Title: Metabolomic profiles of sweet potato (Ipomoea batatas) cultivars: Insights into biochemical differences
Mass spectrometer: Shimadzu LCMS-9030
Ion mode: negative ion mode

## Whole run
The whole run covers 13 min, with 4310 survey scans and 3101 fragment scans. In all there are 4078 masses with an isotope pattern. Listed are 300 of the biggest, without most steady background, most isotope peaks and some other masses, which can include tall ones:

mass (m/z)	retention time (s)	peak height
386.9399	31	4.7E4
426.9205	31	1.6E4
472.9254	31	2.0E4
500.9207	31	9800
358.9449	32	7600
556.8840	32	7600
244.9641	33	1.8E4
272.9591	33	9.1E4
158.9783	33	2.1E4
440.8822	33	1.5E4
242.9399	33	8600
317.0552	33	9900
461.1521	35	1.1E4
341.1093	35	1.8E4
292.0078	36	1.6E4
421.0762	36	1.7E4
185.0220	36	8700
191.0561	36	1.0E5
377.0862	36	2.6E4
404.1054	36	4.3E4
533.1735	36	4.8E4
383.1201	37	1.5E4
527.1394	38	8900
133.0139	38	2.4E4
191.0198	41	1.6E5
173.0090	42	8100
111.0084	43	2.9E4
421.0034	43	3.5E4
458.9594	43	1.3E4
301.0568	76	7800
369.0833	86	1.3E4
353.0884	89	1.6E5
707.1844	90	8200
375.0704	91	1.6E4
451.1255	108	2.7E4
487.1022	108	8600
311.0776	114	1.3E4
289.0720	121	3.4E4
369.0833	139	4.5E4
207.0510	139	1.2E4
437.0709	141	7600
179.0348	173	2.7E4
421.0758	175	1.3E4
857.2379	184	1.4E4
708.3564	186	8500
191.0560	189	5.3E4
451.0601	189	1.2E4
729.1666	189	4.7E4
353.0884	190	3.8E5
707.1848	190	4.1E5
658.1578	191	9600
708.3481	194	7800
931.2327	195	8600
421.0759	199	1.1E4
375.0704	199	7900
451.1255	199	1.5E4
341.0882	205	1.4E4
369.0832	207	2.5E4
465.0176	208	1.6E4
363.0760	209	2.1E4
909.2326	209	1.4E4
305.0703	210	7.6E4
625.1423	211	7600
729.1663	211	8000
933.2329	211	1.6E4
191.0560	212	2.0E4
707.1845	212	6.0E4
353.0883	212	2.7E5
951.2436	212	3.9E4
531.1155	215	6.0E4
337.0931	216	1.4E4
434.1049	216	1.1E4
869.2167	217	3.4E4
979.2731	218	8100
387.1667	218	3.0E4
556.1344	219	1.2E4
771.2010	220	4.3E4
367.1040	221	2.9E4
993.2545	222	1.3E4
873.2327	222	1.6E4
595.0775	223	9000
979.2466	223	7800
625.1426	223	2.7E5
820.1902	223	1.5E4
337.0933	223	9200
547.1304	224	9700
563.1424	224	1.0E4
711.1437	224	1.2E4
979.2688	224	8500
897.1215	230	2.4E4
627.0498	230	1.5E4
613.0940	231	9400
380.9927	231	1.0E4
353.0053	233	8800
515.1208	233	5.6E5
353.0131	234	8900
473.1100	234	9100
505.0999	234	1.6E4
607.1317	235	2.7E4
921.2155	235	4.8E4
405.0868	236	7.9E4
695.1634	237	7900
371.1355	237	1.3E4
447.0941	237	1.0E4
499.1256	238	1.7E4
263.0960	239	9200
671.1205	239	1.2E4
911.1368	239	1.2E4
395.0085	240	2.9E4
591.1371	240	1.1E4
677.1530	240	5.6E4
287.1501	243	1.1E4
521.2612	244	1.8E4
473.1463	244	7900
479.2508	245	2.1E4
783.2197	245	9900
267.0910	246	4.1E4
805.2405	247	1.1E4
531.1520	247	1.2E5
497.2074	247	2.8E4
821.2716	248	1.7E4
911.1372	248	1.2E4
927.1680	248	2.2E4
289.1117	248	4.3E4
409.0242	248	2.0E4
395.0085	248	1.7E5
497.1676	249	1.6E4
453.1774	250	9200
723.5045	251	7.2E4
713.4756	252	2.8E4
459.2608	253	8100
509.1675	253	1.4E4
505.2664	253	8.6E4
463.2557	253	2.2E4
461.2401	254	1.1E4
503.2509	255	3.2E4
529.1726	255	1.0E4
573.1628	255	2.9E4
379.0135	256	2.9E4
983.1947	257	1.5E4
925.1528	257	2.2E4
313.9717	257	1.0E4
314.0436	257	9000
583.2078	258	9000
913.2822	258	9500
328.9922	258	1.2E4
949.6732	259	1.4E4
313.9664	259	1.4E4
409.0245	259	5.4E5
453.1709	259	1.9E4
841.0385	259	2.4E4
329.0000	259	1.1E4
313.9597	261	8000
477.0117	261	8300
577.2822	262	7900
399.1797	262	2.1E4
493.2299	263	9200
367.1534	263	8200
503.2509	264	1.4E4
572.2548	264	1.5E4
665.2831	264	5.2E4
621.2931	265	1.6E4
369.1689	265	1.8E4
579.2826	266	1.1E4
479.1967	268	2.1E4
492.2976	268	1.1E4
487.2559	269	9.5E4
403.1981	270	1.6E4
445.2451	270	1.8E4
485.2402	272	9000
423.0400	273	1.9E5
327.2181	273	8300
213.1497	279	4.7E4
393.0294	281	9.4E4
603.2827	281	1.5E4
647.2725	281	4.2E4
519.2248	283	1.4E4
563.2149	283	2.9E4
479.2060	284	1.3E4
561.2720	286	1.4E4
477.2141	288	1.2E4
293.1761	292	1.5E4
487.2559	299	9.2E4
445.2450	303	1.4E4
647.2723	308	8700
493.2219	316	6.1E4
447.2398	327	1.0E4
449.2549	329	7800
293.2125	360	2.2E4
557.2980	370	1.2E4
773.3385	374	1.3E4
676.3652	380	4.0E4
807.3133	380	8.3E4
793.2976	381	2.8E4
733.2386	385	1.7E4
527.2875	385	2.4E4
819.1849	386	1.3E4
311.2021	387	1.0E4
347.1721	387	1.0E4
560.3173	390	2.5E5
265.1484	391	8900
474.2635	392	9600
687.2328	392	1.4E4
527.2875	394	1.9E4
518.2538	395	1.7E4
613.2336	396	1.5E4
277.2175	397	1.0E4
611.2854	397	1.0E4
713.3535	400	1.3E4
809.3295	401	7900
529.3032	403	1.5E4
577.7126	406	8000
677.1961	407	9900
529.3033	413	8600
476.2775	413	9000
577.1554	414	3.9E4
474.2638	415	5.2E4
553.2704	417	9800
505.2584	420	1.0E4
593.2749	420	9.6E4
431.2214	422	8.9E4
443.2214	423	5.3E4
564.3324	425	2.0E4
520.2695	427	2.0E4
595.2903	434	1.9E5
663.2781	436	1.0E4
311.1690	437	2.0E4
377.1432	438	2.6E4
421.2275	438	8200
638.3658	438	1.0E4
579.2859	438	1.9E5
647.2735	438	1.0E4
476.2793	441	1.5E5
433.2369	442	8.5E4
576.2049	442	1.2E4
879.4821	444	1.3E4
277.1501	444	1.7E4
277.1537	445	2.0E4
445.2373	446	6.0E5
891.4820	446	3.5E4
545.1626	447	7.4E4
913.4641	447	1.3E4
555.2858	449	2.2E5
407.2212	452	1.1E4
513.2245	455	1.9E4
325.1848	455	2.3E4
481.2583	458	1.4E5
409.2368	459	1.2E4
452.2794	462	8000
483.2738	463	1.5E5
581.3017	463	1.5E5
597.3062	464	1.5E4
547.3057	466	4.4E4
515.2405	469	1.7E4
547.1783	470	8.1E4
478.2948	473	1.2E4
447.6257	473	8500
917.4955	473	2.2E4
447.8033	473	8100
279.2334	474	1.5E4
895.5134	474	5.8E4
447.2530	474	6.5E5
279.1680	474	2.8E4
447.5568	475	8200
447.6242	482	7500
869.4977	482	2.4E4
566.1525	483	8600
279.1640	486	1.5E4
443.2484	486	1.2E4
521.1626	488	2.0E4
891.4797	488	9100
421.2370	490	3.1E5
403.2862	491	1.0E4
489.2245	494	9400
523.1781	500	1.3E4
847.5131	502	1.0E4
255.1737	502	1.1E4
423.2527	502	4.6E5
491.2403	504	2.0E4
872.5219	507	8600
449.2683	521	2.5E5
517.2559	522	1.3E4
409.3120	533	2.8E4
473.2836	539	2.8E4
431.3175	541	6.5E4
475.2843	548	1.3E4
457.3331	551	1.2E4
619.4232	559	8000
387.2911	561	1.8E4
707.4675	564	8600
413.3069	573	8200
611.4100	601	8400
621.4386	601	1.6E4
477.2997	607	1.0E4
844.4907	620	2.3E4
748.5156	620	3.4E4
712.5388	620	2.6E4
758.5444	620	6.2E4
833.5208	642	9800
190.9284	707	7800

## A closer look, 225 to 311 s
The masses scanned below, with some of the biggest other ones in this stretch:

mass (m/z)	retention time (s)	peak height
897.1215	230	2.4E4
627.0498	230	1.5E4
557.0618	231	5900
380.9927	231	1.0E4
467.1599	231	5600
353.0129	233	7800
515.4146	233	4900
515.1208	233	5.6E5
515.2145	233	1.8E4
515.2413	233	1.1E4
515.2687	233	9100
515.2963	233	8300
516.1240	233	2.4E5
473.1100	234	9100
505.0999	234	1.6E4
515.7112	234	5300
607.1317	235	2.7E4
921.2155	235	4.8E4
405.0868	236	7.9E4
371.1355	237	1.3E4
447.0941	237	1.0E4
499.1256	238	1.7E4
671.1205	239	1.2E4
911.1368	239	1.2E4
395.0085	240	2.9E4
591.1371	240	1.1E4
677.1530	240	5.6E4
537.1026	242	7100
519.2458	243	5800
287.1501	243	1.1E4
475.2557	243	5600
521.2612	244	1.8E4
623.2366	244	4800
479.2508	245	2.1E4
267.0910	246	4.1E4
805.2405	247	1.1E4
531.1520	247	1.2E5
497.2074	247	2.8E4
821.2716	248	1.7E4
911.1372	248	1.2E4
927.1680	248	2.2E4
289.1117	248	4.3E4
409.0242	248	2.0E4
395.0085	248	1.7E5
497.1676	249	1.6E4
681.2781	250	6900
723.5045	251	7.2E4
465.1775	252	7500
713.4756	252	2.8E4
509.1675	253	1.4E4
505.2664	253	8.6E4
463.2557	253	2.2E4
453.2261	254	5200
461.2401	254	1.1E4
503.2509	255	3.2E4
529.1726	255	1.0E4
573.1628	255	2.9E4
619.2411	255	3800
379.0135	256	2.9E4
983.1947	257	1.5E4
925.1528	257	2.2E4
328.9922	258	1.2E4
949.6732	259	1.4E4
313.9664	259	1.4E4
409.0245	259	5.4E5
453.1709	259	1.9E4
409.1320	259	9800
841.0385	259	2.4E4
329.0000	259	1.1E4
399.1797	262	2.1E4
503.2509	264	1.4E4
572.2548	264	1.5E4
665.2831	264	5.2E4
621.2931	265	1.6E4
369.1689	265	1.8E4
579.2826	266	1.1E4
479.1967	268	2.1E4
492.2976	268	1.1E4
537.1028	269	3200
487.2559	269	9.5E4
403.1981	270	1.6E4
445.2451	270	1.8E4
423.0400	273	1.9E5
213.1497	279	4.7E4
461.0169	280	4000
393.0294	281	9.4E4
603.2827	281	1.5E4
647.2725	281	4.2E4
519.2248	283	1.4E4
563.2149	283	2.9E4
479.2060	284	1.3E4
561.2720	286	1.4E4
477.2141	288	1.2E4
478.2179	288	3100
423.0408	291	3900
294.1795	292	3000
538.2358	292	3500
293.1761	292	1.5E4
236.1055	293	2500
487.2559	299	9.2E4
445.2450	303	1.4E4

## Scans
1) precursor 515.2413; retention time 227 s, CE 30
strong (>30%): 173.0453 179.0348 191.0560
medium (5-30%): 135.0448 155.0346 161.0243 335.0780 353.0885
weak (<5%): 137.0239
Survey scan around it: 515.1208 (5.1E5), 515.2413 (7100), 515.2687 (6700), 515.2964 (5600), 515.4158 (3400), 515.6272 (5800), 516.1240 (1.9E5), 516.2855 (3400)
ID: Low-mass fragments fit 173.0453 C7H9O5-. Candidate ion formulas, none certain: C25H40O9P-, score 0.32. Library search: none. The spectrum may be mixed.

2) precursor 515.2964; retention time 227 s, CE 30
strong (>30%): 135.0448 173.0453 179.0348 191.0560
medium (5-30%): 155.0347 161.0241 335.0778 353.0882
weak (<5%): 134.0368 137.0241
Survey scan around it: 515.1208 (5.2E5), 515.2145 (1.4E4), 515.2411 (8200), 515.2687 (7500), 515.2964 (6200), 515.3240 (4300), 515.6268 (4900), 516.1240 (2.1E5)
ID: Low-mass fragments fit 173.0453 C7H9O5-, 155.0347 C7H7O4-. Formula: undetermined. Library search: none. The spectrum may be mixed.

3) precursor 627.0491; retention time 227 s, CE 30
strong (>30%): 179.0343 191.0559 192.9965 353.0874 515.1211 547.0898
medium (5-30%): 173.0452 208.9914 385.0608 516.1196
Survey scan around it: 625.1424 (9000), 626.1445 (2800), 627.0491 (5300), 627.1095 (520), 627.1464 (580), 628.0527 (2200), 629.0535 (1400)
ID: Likely formula C25H24O15S2 ([M-H]-, ion C25H23O15S2-). (p = 0.82). Likely class: Organooxygen compounds.
Assigned peaks:
173.0452 C7H9O5-
179.0343 C9H7O4-
192.9965 C9H5O3S-
208.9914 C9H5O4S-
547.0898 C25H23O12S- (loss of SO3)

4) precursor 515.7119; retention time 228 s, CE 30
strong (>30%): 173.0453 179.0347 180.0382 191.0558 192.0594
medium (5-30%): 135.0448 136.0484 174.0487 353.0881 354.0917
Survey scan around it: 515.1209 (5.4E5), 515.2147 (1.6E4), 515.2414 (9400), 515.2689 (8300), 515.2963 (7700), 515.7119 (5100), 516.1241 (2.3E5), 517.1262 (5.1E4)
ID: Low-mass fragments fit 173.0453 C7H9O5-. Formula: undetermined. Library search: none. The spectrum may be mixed.

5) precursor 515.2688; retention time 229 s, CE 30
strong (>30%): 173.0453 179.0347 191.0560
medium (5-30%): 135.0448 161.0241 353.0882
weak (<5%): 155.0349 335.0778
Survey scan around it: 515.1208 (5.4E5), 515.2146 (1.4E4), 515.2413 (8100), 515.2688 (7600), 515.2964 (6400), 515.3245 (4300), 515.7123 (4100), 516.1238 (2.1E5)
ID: Reads as multiply charged ion. This ion alone may not settle the call. (p = 0.90) The spectrum may be mixed.

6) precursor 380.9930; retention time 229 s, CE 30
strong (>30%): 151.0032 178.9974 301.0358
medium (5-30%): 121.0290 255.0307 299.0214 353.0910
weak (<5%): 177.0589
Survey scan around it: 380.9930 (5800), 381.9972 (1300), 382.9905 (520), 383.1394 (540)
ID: [M-H]- of C15H10O10S; a weak lead is quercetin 3'-sulfate, O=c1c(O)c(-c2ccc(O)c(OS(=O)(=O)O)c2)oc2cc(O)cc(O)c12 or something close to it. (p = 0.52). Likely class: Flavonoids.
Assigned peaks:
121.0290 C7H5O2-
301.0358 C15H9O7- (loss of SO3)

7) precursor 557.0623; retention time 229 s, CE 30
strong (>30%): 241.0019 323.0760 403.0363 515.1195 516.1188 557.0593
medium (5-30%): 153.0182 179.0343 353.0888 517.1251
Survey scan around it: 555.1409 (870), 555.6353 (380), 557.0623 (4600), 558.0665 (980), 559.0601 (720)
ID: Best ion formula, uncertain: C22H21O15S-. This scan alone may not settle the call.

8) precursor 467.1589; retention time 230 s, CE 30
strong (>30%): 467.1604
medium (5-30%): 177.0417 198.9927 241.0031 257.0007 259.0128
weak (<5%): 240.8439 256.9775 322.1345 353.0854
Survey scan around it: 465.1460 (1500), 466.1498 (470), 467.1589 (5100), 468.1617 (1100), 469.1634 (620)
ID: Best ion formula, uncertain: C19H31O11S-. This scan alone may not settle the call.

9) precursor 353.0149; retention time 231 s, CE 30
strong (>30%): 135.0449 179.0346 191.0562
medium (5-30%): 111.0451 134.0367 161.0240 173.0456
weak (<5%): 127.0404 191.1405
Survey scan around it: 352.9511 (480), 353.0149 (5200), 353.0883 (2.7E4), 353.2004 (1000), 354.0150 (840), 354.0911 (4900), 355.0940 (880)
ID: Low-mass fragments fit 111.0451 C6H7O2-. Formula: undetermined. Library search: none. The spectrum may be mixed.

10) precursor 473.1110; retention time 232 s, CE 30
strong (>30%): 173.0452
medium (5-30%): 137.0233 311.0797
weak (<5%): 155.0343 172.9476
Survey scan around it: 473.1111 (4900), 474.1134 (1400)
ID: [M-H]- of C23H22O11; a weak lead is O=C(C=Cc1ccc(O)c(O)c1)OC1CC(O)(C(=O)O)CC(O)C1OC(=O)c1ccc(O)cc1 or something close to it. (p = 0.51).
Possible structures for C23H22O11 [M-H]- (probability):
O=C(C=Cc1ccc(O)c(O)c1)OC1CC(O)(C(=O)O)CC(O)C1OC(=O)c1ccc(O)cc1, p=0.40
other, p=0.60
Assigned peaks:
137.0233 C7H5O3-
173.0452 C7H9O5-

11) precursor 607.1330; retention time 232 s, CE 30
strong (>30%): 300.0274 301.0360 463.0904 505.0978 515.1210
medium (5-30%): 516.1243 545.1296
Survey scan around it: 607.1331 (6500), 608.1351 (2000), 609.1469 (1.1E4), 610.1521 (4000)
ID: [M-H]- of C27H28O16; a weak lead is CC(O)(CC(=O)O)CC(=O)OCC1OC(Oc2c(-c3ccc(O)c(O)c3)oc3cc(O)cc(O)c3c2=O)C(O)C(O)C1O or something close to it. (p = 0.56).
Assigned peaks:
300.0274 C15H8O7-•
301.0360 C15H9O7-
505.0978 C23H21O13-
545.1296 C26H25O13- (loss of CH2O3)

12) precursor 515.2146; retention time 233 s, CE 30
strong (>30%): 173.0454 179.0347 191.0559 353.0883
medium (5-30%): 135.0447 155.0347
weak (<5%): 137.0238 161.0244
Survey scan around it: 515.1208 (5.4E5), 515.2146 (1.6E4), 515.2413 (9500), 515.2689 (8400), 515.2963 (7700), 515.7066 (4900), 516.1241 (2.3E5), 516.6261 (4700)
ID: Candidate ion formulas, none certain: C24H35O12-, score 0.91. If right, neutral C24H36O12, [M-H]-. Assuming C24H35O12-: assigned ions: 353.0883 C16H17O9-, 191.0559 C7H11O6-, 179.0347 C9H7O4-, 173.0454 C7H9O5-, 161.0244 C9H5O3-, 155.0347 C7H7O4-, 135.0447 C8H7O2-. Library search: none. The spectrum may be mixed.

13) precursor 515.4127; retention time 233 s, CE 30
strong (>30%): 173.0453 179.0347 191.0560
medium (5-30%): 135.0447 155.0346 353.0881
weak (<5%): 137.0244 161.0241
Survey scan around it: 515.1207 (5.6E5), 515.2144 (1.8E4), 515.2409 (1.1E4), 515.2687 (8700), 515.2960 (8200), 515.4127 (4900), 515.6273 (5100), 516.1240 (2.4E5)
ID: Low-mass fragments fit 173.0453 C7H9O5-, 155.0346 C7H7O4-. Formula: undetermined. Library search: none. The spectrum may be mixed.

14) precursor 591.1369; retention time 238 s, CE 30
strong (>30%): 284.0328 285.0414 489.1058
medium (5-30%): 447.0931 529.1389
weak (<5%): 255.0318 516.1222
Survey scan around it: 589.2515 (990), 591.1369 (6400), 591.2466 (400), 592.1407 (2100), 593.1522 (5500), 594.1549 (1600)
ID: Composition C27H27O15-; not identified further.

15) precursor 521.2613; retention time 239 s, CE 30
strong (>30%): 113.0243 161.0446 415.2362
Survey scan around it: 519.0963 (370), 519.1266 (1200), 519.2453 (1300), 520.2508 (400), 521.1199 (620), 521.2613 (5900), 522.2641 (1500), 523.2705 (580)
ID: Composition C24H41O12-; not identified further. (p = 0.95).
Assigned peaks:
113.0243 C5H5O3-
161.0446 C6H9O5-

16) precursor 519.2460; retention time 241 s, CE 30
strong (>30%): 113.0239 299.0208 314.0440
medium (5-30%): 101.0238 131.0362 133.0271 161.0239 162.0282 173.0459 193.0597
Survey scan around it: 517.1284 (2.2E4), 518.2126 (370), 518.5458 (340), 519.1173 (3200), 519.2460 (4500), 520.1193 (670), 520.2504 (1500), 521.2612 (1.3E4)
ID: Best ion formula, uncertain: C24H39O12-. The call may need more than this one scan. Some main peaks are unassigned, so the spectrum may be mixed.

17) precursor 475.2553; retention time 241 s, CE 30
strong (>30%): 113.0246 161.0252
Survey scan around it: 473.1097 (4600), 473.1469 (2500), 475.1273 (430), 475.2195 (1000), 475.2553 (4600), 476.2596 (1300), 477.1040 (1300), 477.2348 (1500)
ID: Likely formula C23H40O10 ([M-H]-, ion C23H39O10-). This ion alone may not settle the call. (p = 0.76).
Assigned peaks:
113.0246 C5H5O3-
161.0252 C9H5O3-

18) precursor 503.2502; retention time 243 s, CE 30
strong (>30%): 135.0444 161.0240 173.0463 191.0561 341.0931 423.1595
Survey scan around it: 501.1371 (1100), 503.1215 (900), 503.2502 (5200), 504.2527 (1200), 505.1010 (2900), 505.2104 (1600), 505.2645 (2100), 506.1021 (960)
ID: Best ion formula, uncertain: C24H39O11-. This scan alone may not settle the call. (p = 0.72).
Assigned peaks:
135.0444 C8H7O2-
161.0240 C9H5O3-
173.0463 C7H9O5-
191.0561 C7H11O6-

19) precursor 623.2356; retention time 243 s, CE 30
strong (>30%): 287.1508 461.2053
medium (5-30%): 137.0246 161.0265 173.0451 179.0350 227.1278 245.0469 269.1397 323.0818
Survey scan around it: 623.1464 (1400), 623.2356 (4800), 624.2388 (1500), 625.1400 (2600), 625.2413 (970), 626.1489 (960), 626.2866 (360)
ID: Likely formula C30H40O14 ([M-H]-, ion C30H39O14-).

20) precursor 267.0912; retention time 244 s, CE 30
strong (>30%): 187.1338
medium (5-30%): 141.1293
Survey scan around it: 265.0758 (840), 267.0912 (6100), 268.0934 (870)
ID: Likely formula C10H20O6S ([M-H]-, ion C10H19O6S-). (p = 0.74).
Assigned peaks:
141.1293 C9H17O-
187.1338 C10H19O3- (loss of SO3)

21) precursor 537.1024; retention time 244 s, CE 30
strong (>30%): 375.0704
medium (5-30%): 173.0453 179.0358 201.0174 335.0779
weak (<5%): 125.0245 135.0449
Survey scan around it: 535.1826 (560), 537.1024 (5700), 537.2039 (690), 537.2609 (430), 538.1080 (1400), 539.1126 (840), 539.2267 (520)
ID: [M+Na-2H]- of C25H24O12, probably 3,4-di-O-caffeoylquinic acid, O=C(C=Cc1ccc(O)c(O)c1)OC1CC(O)(C(=O)O)CC(O)C1OC(=O)C=Cc1ccc(O)c(O)c1. This ion alone may not settle the call. (p = 0.74).
Assigned peaks:
173.0453 C7H9O5-
179.0358 C9H7O4- caffeate
201.0174 C9H6NaO4-
335.0779 C16H15O8-

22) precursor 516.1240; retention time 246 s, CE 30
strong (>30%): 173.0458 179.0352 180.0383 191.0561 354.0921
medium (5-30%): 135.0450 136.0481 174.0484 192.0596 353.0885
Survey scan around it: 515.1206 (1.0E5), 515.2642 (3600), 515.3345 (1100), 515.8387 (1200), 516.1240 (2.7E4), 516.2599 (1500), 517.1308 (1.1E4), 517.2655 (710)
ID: [M-H]- of C25H24O12, probably 3,4-di-O-caffeoylquinic acid, O=C(C=Cc1ccc(O)c(O)c1)OC1CC(O)(C(=O)O)CC(O)C1OC(=O)C=Cc1ccc(O)c(O)c1. (p = 0.74) Likely class: Organooxygen compounds. The selected precursor is its M+1 isotope peak.

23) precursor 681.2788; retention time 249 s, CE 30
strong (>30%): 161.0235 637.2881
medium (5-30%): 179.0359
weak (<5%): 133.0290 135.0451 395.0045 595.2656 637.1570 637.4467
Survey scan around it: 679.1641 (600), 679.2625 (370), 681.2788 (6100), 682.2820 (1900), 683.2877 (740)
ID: Likely formula C33H46O15 ([M-H]-, ion C33H45O15-).

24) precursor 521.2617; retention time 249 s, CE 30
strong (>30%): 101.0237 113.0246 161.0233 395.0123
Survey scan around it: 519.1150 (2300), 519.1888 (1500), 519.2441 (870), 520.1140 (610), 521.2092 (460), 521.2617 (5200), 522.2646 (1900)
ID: Elutes with scan 17, and together they fit one molecule, C23H40O10, as [M-H]- there and [M+HCOO]- here. That would make the ion C24H41O12-.
Assigned peaks:
101.0237 C4H5O3-
113.0246 C5H5O3-
161.0233 C9H5O3-

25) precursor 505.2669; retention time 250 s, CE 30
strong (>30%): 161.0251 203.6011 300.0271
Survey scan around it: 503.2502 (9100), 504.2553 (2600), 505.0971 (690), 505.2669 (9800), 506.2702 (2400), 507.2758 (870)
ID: Best ion formula, uncertain: C24H41O11-. This scan alone may not settle the call. Some main peaks are unassigned, so the spectrum may be mixed.

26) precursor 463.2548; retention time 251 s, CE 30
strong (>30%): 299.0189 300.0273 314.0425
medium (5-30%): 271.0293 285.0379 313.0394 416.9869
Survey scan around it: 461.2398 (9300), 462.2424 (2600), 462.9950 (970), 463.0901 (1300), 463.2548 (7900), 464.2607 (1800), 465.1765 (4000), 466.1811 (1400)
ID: Best ion formula, uncertain: C22H39O10-. This scan alone may not settle the call. Some main peaks are unassigned, so the spectrum may be mixed.

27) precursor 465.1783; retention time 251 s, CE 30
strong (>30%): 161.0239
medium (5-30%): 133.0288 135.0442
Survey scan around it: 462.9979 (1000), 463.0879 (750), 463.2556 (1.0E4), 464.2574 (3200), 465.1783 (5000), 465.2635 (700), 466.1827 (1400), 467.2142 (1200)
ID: Likely formula C23H30O10 ([M-H]-, ion C23H29O10-). (p = 0.82). Likely class: Cinnamic acids and derivatives.
Assigned peaks:
133.0288 C8H5O2-
135.0442 C8H7O2-
161.0239 C9H5O3-

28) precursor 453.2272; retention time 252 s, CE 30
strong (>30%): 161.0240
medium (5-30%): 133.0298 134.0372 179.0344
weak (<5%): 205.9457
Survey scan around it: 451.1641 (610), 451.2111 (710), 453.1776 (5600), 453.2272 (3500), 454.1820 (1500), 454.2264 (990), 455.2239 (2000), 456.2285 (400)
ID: Candidate ion formulas, none certain: C20H38O9P-, score 0.69. If right, neutral C20H39O9P, [M-H]-. Assuming C20H38O9P-: fragment formulas: 179.0344 C9H7O4-, 161.0240 C9H5O3-, 133.0298 C8H5O2-. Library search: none. The spectrum may be mixed.

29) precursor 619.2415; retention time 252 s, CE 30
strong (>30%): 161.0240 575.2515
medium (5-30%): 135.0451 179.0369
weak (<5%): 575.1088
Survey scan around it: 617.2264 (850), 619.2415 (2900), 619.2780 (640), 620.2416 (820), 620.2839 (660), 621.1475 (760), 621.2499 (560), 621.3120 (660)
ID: Best ion formula, uncertain: C31H39O13-.

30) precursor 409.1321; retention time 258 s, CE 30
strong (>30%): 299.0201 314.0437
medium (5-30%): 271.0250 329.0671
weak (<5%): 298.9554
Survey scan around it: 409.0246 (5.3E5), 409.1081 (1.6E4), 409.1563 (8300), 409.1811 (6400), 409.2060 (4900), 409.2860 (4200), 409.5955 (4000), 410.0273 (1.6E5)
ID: Reads as multiply charged ion. This ion alone may not settle the call. (p = 0.90) The spectrum may be mixed.

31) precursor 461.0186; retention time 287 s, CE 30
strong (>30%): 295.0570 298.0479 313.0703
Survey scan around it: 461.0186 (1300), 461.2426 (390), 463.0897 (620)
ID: Best ion formula, uncertain: C18H14NaO11S-. This ion alone may not settle the call. (p = 0.89).
Assigned peaks:
298.0479 C16H10O6-•
313.0703 C17H13O6-

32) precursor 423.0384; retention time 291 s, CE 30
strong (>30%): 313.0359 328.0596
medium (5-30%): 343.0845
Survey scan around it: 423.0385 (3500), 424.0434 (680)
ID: Likely formula C18H16O10S ([M-H]-, ion C18H15O10S-). (p = 0.98). Likely class: Flavonoids.
Possible structures for C18H16O10S [M-H]- (probability):
Mikanin 3-O-sulfate, COc1ccc(-c2oc3cc(OC)c(OC)c(O)c3c(=O)c2OS(=O)(=O)O)cc1, p=0.06
Quercetin 7,3',4'-trimethyl ether 3-sulfate, COc1cc(O)c2c(=O)c(OS(=O)(=O)O)c(-c3ccc(OC)c(OC)c3)oc2c1, p=0.04
COc1ccc(-c2oc3cc(OS(=O)(=O)O)c(OC)c(O)c3c(=O)c2OC)cc1 (in silico), p=0.04
other, p=0.86
Assigned peaks:
313.0359 C16H9O7-
328.0596 C17H12O7-•

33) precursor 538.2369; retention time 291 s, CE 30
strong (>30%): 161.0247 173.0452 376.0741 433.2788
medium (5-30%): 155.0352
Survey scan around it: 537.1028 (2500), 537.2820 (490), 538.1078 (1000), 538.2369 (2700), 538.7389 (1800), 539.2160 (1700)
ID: Low-mass fragments fit 173.0452 C7H9O5-, 155.0352 C7H7O4-. Formula: undetermined. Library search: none.

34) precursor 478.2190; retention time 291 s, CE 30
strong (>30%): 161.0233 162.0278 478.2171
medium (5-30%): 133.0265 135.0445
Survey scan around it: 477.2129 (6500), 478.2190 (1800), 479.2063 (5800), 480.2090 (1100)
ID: Likely formula C25H34O9 ([M-H]-, ion C25H33O9-). The selected precursor is its M+1 isotope peak. (p = 0.72)

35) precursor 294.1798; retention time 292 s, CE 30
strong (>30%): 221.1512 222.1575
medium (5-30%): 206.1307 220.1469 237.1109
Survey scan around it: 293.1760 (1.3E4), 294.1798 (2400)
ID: Composition C17H25O4-; not identified further. The selected precursor is its M+1 isotope peak.

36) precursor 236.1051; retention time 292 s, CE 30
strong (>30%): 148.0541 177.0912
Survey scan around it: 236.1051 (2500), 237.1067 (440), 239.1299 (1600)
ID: Best ion formula, uncertain: C11H14N3O3-. This scan alone may not settle the call.

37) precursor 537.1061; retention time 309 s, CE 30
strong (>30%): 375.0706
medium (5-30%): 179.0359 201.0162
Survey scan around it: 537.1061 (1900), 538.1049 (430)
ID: Best ion formula, uncertain: C27H21O12-. (p = 0.62).
Assigned peaks:
375.0706 C18H15O9-

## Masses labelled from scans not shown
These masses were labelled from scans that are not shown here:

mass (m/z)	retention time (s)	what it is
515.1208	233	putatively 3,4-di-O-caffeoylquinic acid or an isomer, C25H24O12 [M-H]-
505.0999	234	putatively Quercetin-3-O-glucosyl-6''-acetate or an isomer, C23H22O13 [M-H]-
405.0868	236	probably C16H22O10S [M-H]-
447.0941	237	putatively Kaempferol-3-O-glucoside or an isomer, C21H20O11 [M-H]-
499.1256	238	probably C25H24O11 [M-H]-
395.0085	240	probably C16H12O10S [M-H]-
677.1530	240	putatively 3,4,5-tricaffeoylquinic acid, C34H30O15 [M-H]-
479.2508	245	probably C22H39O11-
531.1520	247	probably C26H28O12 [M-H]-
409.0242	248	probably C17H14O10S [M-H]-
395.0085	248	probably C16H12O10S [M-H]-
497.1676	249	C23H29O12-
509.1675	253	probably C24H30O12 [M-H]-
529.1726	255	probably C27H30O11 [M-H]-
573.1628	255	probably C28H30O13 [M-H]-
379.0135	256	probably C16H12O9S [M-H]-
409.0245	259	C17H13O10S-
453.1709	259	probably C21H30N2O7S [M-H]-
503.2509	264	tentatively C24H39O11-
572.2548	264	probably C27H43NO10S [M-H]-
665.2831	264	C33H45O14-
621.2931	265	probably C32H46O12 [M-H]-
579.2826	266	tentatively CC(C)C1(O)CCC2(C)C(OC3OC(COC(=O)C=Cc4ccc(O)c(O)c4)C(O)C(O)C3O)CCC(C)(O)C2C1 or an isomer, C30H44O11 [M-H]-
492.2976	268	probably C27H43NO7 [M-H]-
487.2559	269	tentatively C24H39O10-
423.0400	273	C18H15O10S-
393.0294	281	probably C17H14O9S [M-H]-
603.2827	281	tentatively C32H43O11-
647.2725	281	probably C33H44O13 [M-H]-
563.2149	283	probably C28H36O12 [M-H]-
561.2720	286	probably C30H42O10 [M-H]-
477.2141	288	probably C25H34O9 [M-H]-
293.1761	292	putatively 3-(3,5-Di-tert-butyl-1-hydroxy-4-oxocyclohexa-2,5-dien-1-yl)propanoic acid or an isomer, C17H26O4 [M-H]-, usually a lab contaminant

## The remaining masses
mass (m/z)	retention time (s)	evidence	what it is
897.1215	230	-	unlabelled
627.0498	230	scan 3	probably C25H24O15S2 [M-H]-
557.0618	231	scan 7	tentatively C22H21O15S-
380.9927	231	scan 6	tentatively quercetin 3'-sulfate or an isomer, C15H10O10S [M-H]-
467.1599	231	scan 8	tentatively C19H31O11S-
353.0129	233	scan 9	unlabelled
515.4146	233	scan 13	unlabelled
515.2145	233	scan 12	unlabelled
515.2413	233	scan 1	unlabelled
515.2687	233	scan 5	probably a multiply charged ion
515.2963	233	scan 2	unlabelled
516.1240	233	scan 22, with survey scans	probably an isotope peak of 515.1208
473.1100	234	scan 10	tentatively O=C(C=Cc1ccc(O)c(O)c1)OC1CC(O)(C(=O)O)CC(O)C1OC(=O)c1ccc(O)cc1 or an isomer, C23H22O11 [M-H]-
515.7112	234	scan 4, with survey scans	probably an isotope peak of 515.2145
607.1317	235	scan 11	tentatively CC(O)(CC(=O)O)CC(=O)OCC1OC(Oc2c(-c3ccc(O)c(O)c3)oc3cc(O)cc(O)c3c2=O)C(O)C(O)C1O or an isomer, C27H28O16 [M-H]-
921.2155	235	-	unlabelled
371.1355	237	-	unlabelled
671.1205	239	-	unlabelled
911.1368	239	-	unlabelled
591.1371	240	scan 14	probably C27H27O15-
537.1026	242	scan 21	likely 3,4-di-O-caffeoylquinic acid, C25H24O12 [M+Na-2H]-
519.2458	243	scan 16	tentatively C24H39O12- (the spectrum may be mixed)
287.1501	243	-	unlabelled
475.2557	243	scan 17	probably C23H40O10 [M-H]-
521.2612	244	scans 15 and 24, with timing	probably [M+HCOO]- of the molecule that gives 475.2557 (C23H40O10)
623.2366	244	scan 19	probably C30H40O14 [M-H]-
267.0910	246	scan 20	probably C10H20O6S [M-H]-
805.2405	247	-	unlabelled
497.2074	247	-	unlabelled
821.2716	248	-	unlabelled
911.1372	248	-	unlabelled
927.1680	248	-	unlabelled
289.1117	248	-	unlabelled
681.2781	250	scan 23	probably C33H46O15 [M-H]-
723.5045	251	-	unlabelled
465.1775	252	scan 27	probably C23H30O10 [M-H]-
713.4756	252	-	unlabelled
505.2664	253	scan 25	tentatively C24H41O11- (the spectrum may be mixed)
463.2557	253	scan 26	tentatively C22H39O10- (the spectrum may be mixed)
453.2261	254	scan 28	unlabelled
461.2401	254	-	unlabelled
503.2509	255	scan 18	tentatively C24H39O11-
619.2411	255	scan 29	tentatively C31H39O13-
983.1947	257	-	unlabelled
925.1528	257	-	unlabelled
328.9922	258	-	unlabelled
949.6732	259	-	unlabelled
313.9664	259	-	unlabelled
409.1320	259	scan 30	probably a multiply charged ion
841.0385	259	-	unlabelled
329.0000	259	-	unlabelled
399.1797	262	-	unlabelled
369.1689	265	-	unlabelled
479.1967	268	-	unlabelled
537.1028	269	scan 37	tentatively C27H21O12-
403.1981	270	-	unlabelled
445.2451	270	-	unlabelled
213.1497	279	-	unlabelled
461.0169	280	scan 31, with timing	probably [M-H+HCOONa]- of the molecule that gives 393.0294 (C17H14O9S)
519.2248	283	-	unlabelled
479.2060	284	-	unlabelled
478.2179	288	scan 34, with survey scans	probably an isotope peak of 477.2141
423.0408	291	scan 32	probably C18H16O10S [M-H]-
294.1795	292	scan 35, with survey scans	probably an isotope peak of 293.1761
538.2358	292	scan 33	unlabelled
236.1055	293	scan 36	tentatively C11H14N3O3-
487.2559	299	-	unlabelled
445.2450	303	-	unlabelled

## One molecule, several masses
- At 243 s, 2 masses probably come from one molecule, C23H40O10: 475.2557 [M-H]- and 521.2612 [M+HCOO]-.
- At 281 s, 2 masses probably come from one molecule, C17H14O9S: 393.0294 [M-H]- and 461.0169 [M-H+HCOONa]-.